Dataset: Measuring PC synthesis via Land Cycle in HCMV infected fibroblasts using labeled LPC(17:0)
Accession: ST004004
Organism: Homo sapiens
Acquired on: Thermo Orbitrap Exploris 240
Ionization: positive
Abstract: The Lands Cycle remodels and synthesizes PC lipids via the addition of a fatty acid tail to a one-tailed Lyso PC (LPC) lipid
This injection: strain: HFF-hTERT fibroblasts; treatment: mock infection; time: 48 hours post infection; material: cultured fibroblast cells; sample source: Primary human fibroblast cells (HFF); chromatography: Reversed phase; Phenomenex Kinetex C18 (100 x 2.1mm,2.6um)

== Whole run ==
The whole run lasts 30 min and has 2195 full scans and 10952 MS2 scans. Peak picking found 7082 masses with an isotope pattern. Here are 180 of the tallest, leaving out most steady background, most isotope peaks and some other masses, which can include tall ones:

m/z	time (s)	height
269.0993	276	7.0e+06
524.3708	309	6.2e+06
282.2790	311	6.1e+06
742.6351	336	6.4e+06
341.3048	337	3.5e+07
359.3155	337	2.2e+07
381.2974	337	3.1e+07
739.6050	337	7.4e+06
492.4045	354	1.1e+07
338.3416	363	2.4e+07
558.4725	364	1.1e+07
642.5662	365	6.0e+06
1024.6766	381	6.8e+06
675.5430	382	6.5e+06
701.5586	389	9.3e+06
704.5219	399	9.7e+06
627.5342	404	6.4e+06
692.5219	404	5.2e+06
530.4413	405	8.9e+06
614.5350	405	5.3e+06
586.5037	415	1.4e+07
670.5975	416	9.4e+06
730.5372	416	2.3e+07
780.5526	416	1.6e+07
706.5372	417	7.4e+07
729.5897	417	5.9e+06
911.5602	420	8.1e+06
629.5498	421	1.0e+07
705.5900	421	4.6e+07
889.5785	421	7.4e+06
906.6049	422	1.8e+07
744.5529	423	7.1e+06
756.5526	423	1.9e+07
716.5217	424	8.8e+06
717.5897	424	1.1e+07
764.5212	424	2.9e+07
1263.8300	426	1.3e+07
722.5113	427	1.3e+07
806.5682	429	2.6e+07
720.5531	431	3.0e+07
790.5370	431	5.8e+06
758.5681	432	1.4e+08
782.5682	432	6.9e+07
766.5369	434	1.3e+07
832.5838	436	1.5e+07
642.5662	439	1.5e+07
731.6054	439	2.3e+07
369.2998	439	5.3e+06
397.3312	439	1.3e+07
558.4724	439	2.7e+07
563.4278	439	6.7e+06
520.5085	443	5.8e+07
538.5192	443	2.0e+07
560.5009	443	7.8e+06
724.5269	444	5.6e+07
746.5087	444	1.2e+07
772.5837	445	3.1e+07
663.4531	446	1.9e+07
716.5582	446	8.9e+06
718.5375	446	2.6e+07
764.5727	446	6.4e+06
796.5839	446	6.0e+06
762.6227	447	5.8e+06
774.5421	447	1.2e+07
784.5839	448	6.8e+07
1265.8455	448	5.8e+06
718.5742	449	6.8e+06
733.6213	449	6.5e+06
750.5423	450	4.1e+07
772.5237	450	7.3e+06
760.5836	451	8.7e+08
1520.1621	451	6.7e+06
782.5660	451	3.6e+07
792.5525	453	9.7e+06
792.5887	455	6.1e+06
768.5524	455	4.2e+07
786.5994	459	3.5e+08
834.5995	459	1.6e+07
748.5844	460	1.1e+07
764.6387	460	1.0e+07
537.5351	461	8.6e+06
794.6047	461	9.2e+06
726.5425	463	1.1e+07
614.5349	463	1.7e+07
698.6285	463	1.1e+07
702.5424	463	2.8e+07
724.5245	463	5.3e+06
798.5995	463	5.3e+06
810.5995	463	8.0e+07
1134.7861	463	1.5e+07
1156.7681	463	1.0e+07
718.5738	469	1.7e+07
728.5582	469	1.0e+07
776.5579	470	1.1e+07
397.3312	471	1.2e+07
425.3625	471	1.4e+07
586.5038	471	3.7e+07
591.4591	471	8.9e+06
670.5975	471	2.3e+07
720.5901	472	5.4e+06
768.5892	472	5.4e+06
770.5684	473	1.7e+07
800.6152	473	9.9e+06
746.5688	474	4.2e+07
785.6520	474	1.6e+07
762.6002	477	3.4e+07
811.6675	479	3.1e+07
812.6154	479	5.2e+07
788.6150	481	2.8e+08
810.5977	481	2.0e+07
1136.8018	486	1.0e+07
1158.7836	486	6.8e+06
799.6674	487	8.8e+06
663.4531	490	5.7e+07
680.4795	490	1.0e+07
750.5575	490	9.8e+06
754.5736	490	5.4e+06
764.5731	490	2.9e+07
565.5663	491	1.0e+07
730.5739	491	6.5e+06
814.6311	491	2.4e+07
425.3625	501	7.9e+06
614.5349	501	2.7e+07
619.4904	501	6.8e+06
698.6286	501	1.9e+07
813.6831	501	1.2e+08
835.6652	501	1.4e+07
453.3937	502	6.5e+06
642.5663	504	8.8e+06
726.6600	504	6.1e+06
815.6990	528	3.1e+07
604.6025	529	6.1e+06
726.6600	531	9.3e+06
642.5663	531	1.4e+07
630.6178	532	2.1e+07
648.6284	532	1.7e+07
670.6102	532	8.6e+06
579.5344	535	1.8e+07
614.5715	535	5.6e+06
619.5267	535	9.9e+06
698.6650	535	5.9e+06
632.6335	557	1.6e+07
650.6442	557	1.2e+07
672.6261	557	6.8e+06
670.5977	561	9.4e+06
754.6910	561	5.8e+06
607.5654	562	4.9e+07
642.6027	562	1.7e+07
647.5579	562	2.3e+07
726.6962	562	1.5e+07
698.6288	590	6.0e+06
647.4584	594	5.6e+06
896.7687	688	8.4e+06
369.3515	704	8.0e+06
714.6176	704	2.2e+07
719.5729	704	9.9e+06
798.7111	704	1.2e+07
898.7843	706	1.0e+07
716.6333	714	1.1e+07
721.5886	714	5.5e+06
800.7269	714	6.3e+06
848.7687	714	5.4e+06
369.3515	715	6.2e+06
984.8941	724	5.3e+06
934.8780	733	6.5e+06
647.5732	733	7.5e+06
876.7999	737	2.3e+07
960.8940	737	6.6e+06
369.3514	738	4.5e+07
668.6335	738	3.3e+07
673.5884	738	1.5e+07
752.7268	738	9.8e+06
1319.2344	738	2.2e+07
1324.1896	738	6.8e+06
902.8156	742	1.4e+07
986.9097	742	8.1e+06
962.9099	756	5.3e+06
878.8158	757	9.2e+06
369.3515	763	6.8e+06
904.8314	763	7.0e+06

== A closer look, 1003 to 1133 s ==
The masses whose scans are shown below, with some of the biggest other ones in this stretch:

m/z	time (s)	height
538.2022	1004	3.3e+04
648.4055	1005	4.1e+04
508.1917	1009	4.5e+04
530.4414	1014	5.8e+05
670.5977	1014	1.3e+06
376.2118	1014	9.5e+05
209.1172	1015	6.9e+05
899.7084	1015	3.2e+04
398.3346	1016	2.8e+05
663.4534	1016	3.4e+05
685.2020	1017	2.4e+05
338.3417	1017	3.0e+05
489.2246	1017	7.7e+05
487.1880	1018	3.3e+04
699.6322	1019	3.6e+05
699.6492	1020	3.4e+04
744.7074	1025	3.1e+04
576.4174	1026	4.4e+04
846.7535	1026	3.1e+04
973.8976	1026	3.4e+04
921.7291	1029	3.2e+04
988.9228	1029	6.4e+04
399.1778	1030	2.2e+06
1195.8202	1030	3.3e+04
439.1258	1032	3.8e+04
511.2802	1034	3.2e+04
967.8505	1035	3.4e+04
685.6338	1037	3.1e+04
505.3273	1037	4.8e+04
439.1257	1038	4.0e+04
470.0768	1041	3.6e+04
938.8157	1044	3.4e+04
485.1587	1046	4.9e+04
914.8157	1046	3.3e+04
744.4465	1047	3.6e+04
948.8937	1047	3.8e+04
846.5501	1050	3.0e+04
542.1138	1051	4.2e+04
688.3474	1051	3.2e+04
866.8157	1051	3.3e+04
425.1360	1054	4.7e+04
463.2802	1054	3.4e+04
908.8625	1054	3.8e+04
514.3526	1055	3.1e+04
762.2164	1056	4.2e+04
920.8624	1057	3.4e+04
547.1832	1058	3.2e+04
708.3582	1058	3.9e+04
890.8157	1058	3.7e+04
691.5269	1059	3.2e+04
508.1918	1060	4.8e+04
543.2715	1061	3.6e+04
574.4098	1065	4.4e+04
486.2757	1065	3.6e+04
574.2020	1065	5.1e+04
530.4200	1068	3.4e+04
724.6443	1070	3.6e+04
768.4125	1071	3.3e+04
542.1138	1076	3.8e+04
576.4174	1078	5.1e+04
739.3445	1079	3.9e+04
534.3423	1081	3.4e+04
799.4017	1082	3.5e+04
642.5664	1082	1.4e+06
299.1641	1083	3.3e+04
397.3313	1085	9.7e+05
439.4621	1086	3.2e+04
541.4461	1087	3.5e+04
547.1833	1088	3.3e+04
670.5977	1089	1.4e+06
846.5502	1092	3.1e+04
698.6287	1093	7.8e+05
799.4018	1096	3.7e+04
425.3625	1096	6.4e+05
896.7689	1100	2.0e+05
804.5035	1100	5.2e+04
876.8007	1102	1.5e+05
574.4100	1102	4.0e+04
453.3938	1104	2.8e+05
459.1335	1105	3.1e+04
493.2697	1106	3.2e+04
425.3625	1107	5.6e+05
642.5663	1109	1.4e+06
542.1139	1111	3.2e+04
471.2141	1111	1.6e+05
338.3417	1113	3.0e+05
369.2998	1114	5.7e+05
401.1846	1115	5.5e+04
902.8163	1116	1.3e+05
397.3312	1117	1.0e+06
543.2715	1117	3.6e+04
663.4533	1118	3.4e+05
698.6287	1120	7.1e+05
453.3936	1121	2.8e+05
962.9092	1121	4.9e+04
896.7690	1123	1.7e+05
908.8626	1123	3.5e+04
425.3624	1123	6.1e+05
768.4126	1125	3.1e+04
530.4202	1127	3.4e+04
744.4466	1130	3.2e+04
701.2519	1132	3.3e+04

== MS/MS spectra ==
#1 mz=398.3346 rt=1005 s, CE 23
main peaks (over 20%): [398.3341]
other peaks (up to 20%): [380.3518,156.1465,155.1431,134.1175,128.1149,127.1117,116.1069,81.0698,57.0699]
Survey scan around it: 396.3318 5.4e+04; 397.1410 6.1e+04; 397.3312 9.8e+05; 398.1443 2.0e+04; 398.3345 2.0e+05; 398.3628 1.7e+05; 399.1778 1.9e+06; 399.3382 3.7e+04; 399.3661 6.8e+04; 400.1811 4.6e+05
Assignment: Composition C24H45O4+; not identified further. What was isolated is the M+1 isotope of that ion.

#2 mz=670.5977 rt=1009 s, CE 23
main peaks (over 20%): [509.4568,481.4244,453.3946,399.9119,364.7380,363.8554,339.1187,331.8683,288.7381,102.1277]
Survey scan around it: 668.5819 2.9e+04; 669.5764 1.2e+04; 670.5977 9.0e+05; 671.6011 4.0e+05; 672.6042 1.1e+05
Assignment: Ion formula probably C40H80NO6+. Class: Glycerolipids.
Peak formulas, by exact mass: 453.3946 C28H53O4+; 481.4244 C30H57O4+ loss of C10H23NO2; 509.4568 C32H61O4+ loss of C8H19NO2

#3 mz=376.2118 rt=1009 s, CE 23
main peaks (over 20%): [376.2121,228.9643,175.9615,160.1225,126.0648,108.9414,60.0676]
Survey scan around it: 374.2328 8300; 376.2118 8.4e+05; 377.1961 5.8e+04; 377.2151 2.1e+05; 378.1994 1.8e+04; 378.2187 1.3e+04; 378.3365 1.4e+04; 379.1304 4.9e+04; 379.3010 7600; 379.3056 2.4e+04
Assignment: Ion formula probably C21H30NO5+. This scan alone may not settle the call. Some main peaks are unassigned, so the spectrum may be mixed.

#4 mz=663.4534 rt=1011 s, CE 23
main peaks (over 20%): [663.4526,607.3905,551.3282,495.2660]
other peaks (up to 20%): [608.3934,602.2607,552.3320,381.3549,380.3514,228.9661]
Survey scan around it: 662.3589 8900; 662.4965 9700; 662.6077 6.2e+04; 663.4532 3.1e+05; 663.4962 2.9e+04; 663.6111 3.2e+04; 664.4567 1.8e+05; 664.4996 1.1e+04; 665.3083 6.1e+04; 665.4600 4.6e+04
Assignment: [M+H]+ of C42H63O4P, probably Tris(2,4-di-tert-butylphenyl)phosphate, CC(C)(C)c1ccc(OP(=O)(Oc2ccc(C(C)(C)C)cc2C(C)(C)C)Oc2ccc(C(C)(C)C)cc2C(C)(C)C)c(C(C)(C)C)c1. Class: Organic phosphoric acids and derivatives.
Peak formulas, by exact mass: 495.2660 C30H40O4P+ loss of C12H24; 551.3282 C34H48O4P+ loss of C8H16; 607.3905 C38H56O4P+ loss of C4H8; 663.4526 C42H64O4P+ (precursor)
Chance of each structure for C42H63O4P [M+H]+: Tris(2,4-di-tert-butylphenyl)phosphate, CC(C)(C)c1ccc(OP(=O)(Oc2ccc(C(C)(C)C)cc2C(C)(C)C)Oc2ccc(C(C)(C)C)cc2C(C)(C)C)c(C(C)(C)C)c1: 0.78; other: 0.22

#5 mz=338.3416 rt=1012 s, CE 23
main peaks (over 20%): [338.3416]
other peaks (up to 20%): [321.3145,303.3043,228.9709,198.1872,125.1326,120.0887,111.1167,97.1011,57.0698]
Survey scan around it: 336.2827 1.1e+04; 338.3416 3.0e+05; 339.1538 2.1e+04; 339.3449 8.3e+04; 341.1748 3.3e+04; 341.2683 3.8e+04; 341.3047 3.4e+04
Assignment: Tentatively the lipid FA 22:1 amide (C22H43NO, [M+H]+).
Peak formulas, by exact mass: 57.0698 C4H9+; 97.1011 C7H13+; 111.1167 C8H15+; 125.1326 C9H17+; 303.3043 C22H39+ loss of H2O + NH3; 321.3145 C22H41O+ loss of NH3; 338.3416 C22H44NO+ (precursor)

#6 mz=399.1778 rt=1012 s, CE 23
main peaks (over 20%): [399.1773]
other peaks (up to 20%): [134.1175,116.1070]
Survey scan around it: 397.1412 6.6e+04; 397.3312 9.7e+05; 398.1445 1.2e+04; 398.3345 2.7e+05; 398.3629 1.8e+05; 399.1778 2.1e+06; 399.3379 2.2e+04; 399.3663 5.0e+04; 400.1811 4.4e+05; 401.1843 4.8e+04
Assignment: Ion formula probably C21H28NaO6+. Another ion of the same compound would help confirm this.

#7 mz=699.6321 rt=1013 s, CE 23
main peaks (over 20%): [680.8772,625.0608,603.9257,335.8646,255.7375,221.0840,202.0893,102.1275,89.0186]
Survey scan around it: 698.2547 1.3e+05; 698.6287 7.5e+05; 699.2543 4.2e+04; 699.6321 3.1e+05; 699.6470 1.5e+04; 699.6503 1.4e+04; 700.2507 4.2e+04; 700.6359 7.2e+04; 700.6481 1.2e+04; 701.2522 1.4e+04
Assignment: Ion formula probably C42H84NO6+. What was isolated is the M+1 isotope of that ion.

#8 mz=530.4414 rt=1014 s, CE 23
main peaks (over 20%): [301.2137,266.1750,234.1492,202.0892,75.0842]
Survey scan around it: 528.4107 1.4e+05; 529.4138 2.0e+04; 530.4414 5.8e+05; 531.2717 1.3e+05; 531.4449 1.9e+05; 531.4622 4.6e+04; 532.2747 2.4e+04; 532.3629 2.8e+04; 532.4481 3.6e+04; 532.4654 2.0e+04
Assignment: Ion formula probably C30H60NO6+.
Peak formulas, by exact mass: 234.1492 C14H20NO2+; 266.1750 C15H24NO3+

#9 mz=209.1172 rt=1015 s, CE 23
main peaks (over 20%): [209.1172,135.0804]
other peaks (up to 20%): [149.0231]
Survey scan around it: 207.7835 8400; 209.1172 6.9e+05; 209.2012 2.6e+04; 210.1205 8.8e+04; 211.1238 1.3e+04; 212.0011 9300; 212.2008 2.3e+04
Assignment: C12H17O3+; most likely C12H16O3 as [M+H]+. No structure assigned.
Peak formulas, by exact mass: 135.0804 C9H11O+ loss of C3H6O2; 209.1172 C12H17O3+ (precursor)

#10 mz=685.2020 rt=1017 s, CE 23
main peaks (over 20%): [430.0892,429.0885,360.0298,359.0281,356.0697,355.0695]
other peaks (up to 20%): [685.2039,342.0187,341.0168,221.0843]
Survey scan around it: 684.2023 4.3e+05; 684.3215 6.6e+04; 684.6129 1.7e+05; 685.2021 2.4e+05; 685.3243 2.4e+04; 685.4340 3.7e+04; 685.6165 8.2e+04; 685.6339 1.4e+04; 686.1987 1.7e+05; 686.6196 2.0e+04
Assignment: Reads as siloxane background ion. The spectrum may be mixed.

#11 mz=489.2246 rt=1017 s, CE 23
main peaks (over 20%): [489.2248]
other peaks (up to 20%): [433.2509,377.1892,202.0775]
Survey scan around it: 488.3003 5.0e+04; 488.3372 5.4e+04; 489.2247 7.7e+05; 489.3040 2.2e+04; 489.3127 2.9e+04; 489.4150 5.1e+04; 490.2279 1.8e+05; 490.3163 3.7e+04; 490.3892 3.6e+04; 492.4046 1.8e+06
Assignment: Ion formula probably C30H33O6+. May be an in-source fragment.
Peak formulas, by exact mass: 202.0775 C16H10+•; 377.1892 C28H25O+; 489.2248 C30H33O6+ (precursor)

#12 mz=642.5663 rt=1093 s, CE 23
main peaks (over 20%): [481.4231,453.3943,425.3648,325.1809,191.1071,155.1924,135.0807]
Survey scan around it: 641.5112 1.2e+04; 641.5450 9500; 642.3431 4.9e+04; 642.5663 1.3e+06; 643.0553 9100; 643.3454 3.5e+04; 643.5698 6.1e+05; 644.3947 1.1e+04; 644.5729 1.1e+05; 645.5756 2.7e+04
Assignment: Ion formula probably C38H76NO6+.
Peak formulas, by exact mass: 135.0807 C9H11O+; 191.1071 C12H15O2+; 453.3943 C28H53O4+ loss of C10H23NO2

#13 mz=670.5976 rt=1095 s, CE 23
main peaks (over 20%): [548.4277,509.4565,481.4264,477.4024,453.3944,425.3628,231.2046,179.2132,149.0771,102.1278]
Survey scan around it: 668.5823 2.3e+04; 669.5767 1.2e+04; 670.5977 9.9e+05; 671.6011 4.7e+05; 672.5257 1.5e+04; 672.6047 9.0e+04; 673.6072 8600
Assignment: Composition C40H80NO6+; not identified further.
Peak formulas, by exact mass: 425.3628 C26H49O4+; 453.3944 C28H53O4+; 481.4264 C30H57O4+ loss of C10H23NO2; 509.4565 C32H61O4+ loss of C8H19NO2

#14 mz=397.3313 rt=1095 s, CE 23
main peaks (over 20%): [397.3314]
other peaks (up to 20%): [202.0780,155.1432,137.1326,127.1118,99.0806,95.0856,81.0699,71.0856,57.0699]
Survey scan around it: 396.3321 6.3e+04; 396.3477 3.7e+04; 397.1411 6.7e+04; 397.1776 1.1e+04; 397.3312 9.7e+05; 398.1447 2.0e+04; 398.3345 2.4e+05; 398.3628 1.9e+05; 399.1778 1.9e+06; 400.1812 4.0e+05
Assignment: Composition C24H45O4+; not identified further. May be an in-source fragment.
Peak formulas, by exact mass: 57.0699 C4H9+; 71.0856 C5H11+; 81.0699 C6H9+; 95.0856 C7H11+; 99.0806 C6H11O+; 127.1118 C8H15O+; 137.1326 C10H17+; 155.1432 C10H19O+; 397.3314 C24H45O4+ (precursor)

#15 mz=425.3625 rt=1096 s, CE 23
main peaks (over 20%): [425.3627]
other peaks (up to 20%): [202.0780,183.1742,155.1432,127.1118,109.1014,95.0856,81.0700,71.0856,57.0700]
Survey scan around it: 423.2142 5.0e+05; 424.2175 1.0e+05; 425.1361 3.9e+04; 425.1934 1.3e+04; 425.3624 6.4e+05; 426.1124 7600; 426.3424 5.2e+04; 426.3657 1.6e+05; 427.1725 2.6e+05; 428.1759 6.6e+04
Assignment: Composition C26H49O4+; not identified further. May be an in-source fragment.
Peak formulas, by exact mass: 57.0700 C4H9+; 71.0856 C5H11+; 81.0700 C6H9+; 95.0856 C7H11+; 109.1014 C8H13+; 127.1118 C8H15O+; 155.1432 C10H19O+; 183.1742 C12H23O+; 425.3627 C26H49O4+ (precursor)

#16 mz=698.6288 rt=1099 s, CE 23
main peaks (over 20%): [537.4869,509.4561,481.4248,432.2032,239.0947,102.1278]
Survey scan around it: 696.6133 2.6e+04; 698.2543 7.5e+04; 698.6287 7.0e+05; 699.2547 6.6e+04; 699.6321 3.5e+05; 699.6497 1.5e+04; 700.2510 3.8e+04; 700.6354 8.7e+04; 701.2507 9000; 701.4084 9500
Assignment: Composition C42H84NO6+; not identified further.
Peak formulas, by exact mass: 481.4248 C30H57O4+; 509.4561 C32H61O4+ loss of C10H23NO2; 537.4869 C34H65O4+ loss of C8H19NO2

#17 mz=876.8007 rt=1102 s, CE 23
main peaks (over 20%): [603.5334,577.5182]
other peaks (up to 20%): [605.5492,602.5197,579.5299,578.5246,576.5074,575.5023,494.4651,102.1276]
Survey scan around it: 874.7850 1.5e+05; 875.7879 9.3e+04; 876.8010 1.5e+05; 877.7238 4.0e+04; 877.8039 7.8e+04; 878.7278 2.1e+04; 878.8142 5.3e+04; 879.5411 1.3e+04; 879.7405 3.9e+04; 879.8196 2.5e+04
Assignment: Level 3: TG 52:2 | C55H102O6 | [M+NH4]+.
Peak formulas, by exact mass: 102.1276 C6H16N+; 575.5023 C37H67O4+; 577.5182 C37H69O4+; 603.5334 C39H71O4+

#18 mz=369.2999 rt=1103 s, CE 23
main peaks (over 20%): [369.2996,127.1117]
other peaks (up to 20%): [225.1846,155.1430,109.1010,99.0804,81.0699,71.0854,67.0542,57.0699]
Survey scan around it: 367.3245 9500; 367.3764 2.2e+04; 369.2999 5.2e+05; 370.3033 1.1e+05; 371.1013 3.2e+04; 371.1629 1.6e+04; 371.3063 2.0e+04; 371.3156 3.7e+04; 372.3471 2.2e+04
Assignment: Composition C22H41O4+; not identified further.
Peak formulas, by exact mass: 57.0699 C4H9+; 67.0542 C5H7+; 71.0854 C5H11+; 81.0699 C6H9+; 99.0804 C6H11O+; 109.1010 C8H13+; 127.1117 C8H15O+; 225.1846 C14H25O2+ loss of C8H16O2; 369.2996 C22H41O4+ (precursor)

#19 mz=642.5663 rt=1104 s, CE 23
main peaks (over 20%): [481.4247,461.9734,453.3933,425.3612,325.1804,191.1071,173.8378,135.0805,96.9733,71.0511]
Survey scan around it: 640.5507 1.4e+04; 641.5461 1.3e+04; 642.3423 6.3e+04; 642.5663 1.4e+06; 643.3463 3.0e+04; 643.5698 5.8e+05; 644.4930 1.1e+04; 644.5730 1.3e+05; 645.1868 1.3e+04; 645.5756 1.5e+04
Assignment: Ion formula probably C38H76NO6+.
Peak formulas, by exact mass: 135.0805 C9H11O+; 191.1071 C12H15O2+; 425.3612 C26H49O4+; 453.3933 C28H53O4+ loss of C10H23NO2; 481.4247 C30H57O4+ loss of C8H19NO2

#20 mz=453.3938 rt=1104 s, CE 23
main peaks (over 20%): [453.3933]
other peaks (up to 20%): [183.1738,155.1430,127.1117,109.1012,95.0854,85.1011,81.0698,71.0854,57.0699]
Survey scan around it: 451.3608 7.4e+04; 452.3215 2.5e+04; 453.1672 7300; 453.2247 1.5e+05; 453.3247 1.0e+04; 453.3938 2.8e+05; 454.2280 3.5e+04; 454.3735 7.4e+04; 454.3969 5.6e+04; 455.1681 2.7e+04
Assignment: Composition C28H53O4+; not identified further. May be an in-source fragment.
Peak formulas, by exact mass: 57.0699 C4H9+; 71.0854 C5H11+; 81.0698 C6H9+; 85.1011 C6H13+; 95.0854 C7H11+; 109.1012 C8H13+; 127.1117 C8H15O+; 155.1430 C10H19O+; 183.1738 C12H23O+; 453.3933 C28H53O4+ (precursor)

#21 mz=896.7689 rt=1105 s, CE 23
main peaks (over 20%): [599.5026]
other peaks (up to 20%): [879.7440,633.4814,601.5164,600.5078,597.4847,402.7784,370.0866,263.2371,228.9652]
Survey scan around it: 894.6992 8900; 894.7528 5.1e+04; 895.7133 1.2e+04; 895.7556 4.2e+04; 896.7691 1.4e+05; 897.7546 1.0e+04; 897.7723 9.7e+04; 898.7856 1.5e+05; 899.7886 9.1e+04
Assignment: [M+NH4]+ of TG 54:6, C57H98O6 (rule-based lipid annotation).
Peak formulas, by exact mass: 263.2371 C18H31O+; 599.5026 C39H67O4+; 879.7440 C57H99O6+ loss of NH3

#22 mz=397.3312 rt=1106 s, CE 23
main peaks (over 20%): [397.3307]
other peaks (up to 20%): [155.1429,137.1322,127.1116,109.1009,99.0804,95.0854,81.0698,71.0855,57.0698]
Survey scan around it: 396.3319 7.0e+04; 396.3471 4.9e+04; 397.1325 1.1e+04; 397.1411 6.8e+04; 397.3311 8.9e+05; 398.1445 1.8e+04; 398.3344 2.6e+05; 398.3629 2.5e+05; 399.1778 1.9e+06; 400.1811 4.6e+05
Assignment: Composition C24H45O4+; not identified further. May be an in-source fragment.
Peak formulas, by exact mass: 57.0698 C4H9+; 71.0855 C5H11+; 81.0698 C6H9+; 95.0854 C7H11+; 99.0804 C6H11O+; 109.1009 C8H13+; 127.1116 C8H15O+; 137.1322 C10H17+; 155.1429 C10H19O+; 397.3307 C24H45O4+ (precursor)

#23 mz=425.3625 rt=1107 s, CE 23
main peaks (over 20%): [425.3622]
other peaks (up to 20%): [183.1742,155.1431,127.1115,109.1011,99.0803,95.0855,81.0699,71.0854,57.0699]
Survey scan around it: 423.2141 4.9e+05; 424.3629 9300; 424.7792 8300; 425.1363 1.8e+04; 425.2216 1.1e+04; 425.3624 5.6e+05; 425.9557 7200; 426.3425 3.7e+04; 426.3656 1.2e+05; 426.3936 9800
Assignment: Composition C26H49O4+; not identified further. May be an in-source fragment.
Peak formulas, by exact mass: 57.0699 C4H9+; 71.0854 C5H11+; 81.0699 C6H9+; 95.0855 C7H11+; 99.0803 C6H11O+; 109.1011 C8H13+; 127.1115 C8H15O+; 155.1431 C10H19O+; 183.1742 C12H23O+; 425.3622 C26H49O4+ (precursor)

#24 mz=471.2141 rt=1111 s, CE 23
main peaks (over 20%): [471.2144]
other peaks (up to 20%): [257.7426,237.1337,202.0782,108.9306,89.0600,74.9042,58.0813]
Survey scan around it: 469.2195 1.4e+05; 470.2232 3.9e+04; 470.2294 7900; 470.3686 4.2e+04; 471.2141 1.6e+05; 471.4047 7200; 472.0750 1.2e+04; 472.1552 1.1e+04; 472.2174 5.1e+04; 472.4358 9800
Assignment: Ranked ion formulas (unconfirmed): C23H36O8P+, score 0.26. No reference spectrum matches.

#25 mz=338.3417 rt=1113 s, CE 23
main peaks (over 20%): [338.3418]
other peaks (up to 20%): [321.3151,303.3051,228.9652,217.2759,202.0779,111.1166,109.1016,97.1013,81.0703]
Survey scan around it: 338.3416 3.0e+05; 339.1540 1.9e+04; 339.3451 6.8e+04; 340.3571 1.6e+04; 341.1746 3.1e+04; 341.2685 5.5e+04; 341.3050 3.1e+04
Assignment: Composition C22H44NO+; not identified further.
Peak formulas, by exact mass: 81.0703 C6H9+; 97.1013 C7H13+; 109.1016 C8H13+; 111.1166 C8H15+; 303.3051 C22H39+ loss of H2O + NH3; 321.3151 C22H41O+ loss of NH3; 338.3418 C22H44NO+ (precursor)

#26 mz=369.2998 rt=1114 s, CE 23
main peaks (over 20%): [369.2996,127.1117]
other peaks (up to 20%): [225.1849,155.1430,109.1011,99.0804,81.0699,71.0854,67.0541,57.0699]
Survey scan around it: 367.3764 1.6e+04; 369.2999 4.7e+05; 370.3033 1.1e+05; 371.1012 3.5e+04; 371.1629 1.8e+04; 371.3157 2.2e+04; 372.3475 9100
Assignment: Composition C22H41O4+; not identified further. May be an in-source fragment.
Peak formulas, by exact mass: 57.0699 C4H9+; 67.0541 C5H7+; 81.0699 C6H9+; 99.0804 C6H11O+; 109.1011 C8H13+; 127.1117 C8H15O+; 155.1430 C10H19O+; 225.1849 C14H25O2+ loss of C8H16O2; 369.2996 C22H41O4+ (precursor)

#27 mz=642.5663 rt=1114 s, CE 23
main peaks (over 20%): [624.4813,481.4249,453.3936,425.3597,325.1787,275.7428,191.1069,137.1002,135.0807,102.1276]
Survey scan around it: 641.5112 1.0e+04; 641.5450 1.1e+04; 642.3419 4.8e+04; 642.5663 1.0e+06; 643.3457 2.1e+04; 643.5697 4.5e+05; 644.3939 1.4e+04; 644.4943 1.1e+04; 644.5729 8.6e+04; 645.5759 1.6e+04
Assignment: Composition C38H76NO6+; not identified further.
Peak formulas, by exact mass: 135.0807 C9H11O+; 191.1069 C12H15O2+; 453.3936 C28H53O4+ loss of C10H23NO2; 481.4249 C30H57O4+ loss of C8H19NO2

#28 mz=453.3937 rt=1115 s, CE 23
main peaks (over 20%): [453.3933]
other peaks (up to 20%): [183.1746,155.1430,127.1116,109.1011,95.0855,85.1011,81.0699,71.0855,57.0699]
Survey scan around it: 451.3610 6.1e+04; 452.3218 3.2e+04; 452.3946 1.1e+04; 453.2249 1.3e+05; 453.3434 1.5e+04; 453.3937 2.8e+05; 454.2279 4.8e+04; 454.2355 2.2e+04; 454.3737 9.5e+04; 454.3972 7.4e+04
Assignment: Composition C28H53O4+; not identified further. May be an in-source fragment.
Peak formulas, by exact mass: 57.0699 C4H9+; 71.0855 C5H11+; 81.0699 C6H9+; 85.1011 C6H13+; 95.0855 C7H11+; 109.1011 C8H13+; 127.1116 C8H15O+; 155.1430 C10H19O+; 183.1746 C12H23O+; 453.3933 C28H53O4+ (precursor)

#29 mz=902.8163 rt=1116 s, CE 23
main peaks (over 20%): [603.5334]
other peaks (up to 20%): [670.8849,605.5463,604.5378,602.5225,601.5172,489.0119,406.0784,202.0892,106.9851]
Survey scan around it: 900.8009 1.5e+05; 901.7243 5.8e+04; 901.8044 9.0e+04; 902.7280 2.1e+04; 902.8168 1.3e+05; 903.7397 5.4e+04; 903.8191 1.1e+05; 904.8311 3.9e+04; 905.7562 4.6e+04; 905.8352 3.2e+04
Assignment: Level 3: TG 54:3 | C57H104O6 | [M+NH4]+.
Peak formulas, by exact mass: 601.5172 C39H69O4+; 603.5334 C39H71O4+

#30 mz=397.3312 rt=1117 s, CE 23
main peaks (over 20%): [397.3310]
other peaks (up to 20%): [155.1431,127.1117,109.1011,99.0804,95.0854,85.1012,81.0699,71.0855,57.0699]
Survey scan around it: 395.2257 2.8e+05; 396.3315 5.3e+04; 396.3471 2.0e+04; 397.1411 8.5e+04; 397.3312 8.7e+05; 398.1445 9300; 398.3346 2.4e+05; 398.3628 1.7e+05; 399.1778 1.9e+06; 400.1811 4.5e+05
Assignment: Composition C24H45O4+; not identified further. May be an in-source fragment.
Peak formulas, by exact mass: 57.0699 C4H9+; 71.0855 C5H11+; 81.0699 C6H9+; 85.1012 C6H13+; 95.0854 C7H11+; 99.0804 C6H11O+; 109.1011 C8H13+; 127.1117 C8H15O+; 155.1431 C10H19O+; 397.3310 C24H45O4+ (precursor)

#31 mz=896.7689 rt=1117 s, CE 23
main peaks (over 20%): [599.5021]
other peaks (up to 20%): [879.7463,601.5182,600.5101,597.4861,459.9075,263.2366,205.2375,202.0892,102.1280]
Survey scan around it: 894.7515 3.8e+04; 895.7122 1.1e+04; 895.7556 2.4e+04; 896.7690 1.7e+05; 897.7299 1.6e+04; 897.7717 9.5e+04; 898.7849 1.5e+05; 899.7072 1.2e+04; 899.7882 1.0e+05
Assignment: [M+NH4]+ of TG 54:6, C57H98O6 (rule-based lipid annotation). Only the total of carbons and double bonds is known.
Peak formulas, by exact mass: 597.4861 C39H65O4+; 599.5021 C39H67O4+; 601.5182 C39H69O4+

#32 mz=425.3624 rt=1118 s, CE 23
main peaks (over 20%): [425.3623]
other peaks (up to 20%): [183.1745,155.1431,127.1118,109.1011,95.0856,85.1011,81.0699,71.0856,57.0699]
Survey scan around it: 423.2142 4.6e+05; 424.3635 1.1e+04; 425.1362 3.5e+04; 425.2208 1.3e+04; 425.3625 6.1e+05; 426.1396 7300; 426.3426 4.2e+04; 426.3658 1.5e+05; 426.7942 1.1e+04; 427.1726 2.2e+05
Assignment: Composition C26H49O4+; not identified further. May be an in-source fragment.
Peak formulas, by exact mass: 57.0699 C4H9+; 71.0856 C5H11+; 81.0699 C6H9+; 85.1011 C6H13+; 95.0856 C7H11+; 109.1011 C8H13+; 127.1118 C8H15O+; 155.1431 C10H19O+; 183.1745 C12H23O+; 425.3623 C26H49O4+ (precursor)

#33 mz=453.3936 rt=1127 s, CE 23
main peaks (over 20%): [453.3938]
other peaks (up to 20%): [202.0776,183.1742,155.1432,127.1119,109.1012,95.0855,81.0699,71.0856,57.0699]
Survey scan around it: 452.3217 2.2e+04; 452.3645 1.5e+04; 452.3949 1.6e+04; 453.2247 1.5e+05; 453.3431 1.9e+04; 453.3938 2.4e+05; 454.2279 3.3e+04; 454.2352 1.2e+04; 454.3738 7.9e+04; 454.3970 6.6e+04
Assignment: Composition C28H53O4+; not identified further. May be an in-source fragment.
Peak formulas, by exact mass: 57.0699 C4H9+; 71.0856 C5H11+; 81.0699 C6H9+; 95.0855 C7H11+; 109.1012 C8H13+; 127.1119 C8H15O+; 155.1432 C10H19O+; 183.1742 C12H23O+; 453.3938 C28H53O4+ (precursor)

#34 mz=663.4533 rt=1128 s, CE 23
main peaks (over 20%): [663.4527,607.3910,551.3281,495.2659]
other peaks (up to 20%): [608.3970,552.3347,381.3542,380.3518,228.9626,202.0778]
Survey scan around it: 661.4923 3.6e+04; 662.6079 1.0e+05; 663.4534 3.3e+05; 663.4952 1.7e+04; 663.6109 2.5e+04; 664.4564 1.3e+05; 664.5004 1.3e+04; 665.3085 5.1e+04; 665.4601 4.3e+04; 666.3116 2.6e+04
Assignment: [M+H]+ of C42H63O4P, probably Tris(2,4-di-tert-butylphenyl)phosphate, CC(C)(C)c1ccc(OP(=O)(Oc2ccc(C(C)(C)C)cc2C(C)(C)C)Oc2ccc(C(C)(C)C)cc2C(C)(C)C)c(C(C)(C)C)c1.
Peak formulas, by exact mass: 495.2659 C30H40O4P+ loss of C12H24; 551.3281 C34H48O4P+ loss of C8H16; 607.3910 C38H56O4P+ loss of C4H8; 663.4527 C42H64O4P+ (precursor)
Chance of each structure for C42H63O4P [M+H]+: Tris(2,4-di-tert-butylphenyl)phosphate, CC(C)(C)c1ccc(OP(=O)(Oc2ccc(C(C)(C)C)cc2C(C)(C)C)Oc2ccc(C(C)(C)C)cc2C(C)(C)C)c(C(C)(C)C)c1: 0.78; other: 0.22

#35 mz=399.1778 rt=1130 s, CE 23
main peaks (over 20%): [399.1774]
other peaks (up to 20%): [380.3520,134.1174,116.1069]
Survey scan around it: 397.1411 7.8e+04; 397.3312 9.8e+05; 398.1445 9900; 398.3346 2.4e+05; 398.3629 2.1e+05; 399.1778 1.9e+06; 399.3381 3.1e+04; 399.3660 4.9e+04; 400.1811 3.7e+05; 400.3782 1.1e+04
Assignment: Ion formula probably C21H28NaO6+. Another ion of the same compound would help confirm this.

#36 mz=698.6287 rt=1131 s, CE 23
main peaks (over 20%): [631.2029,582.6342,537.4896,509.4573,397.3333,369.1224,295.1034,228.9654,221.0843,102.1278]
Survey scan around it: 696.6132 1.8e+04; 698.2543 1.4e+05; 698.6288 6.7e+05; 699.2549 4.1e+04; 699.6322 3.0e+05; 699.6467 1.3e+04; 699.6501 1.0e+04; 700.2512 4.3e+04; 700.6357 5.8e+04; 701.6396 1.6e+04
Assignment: Composition C42H84NO6+; not identified further.

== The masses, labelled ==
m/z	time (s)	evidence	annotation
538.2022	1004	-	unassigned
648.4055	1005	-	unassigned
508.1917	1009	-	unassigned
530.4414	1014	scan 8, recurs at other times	tentatively C30H60NO6+ (perhaps background, or a peak's tail)
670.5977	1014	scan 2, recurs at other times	tentatively C40H80NO6+ (perhaps background, or a peak's tail)
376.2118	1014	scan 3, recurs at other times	tentatively C21H30NO5+ (the spectrum may be mixed) (perhaps background, or a peak's tail)
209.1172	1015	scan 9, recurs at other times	probably C12H16O3 [M+H]+ (perhaps background, or a peak's tail)
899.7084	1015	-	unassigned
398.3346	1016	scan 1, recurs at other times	perhaps an isotope peak of C24H45O4+ (perhaps background, or a peak's tail)
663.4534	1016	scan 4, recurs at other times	likely Tris(2,4-di-tert-butylphenyl)phosphate, C42H63O4P [M+H]+, usually a lab contaminant (perhaps background, or a peak's tail)
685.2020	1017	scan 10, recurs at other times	probably a siloxane background ion (perhaps background, or a peak's tail)
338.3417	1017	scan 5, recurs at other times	tentatively FA 22:1 amide, C22H43NO [M+H]+, usually a lab contaminant (perhaps background, or a peak's tail)
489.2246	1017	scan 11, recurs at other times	tentatively C30H33O6+ (perhaps background, or a peak's tail)
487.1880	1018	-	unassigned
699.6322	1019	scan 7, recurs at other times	perhaps an isotope peak of C42H84NO6+ (perhaps background, or a peak's tail)
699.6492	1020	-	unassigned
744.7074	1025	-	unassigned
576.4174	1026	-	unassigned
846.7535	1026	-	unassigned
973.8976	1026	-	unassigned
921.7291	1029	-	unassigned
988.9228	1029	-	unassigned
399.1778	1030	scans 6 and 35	tentatively C21H28NaO6+
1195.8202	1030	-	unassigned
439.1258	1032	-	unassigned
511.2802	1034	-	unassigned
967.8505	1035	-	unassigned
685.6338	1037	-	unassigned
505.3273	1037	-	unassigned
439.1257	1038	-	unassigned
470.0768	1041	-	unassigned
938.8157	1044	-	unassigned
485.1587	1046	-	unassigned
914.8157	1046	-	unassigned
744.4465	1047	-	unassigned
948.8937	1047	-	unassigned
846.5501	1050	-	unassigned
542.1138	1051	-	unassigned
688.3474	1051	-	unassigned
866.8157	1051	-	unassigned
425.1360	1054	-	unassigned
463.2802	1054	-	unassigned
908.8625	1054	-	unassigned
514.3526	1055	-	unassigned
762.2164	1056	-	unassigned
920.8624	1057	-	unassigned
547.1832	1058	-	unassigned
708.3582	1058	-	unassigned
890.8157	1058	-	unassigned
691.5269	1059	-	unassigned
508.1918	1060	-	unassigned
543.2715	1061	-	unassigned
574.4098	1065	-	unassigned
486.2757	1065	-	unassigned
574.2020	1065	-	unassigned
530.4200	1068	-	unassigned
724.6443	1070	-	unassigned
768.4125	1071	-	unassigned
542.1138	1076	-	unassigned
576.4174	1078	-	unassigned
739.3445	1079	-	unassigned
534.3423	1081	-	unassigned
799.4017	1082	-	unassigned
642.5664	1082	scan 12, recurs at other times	tentatively C38H76NO6+ (perhaps background, or a peak's tail)
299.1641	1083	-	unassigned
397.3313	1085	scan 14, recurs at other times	C24H45O4+ (perhaps background, or a peak's tail)
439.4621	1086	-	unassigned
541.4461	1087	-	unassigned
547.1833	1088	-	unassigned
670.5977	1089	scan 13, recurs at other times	C40H80NO6+ (perhaps background, or a peak's tail)
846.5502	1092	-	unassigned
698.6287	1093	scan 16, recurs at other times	C42H84NO6+ (perhaps background, or a peak's tail)
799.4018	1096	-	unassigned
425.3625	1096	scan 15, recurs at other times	C26H49O4+ (perhaps background, or a peak's tail)
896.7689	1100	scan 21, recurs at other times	TG 54:6, C57H98O6 [M+NH4]+ (perhaps background, or a peak's tail)
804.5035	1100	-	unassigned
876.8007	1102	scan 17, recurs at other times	TG 52:2, C55H102O6 [M+NH4]+ (perhaps background, or a peak's tail)
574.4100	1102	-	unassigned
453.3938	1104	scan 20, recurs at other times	C28H53O4+ (perhaps background, or a peak's tail)
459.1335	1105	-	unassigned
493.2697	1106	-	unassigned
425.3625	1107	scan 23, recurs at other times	C26H49O4+ (perhaps background, or a peak's tail)
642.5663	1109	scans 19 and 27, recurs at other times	tentatively C38H76NO6+ (perhaps background, or a peak's tail)
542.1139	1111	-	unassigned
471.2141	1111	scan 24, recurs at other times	unassigned (perhaps background, or a peak's tail)
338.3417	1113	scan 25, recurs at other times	C22H44NO+ (perhaps background, or a peak's tail)
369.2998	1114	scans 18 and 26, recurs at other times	C22H41O4+ (perhaps background, or a peak's tail)
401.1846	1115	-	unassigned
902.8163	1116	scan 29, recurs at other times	TG 54:3, C57H104O6 [M+NH4]+ (perhaps background, or a peak's tail)
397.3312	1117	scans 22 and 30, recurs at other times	C24H45O4+ (perhaps background, or a peak's tail)
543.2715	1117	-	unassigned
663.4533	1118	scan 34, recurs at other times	likely Tris(2,4-di-tert-butylphenyl)phosphate, C42H63O4P [M+H]+, usually a lab contaminant (perhaps background, or a peak's tail)
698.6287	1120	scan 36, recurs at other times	probably C42H84NO6+ (perhaps background, or a peak's tail)
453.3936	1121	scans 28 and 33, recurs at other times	C28H53O4+ (perhaps background, or a peak's tail)
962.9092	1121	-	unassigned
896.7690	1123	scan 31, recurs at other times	TG 54:6, C57H98O6 [M+NH4]+ (perhaps background, or a peak's tail)
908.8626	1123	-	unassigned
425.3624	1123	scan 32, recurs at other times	C26H49O4+ (perhaps background, or a peak's tail)
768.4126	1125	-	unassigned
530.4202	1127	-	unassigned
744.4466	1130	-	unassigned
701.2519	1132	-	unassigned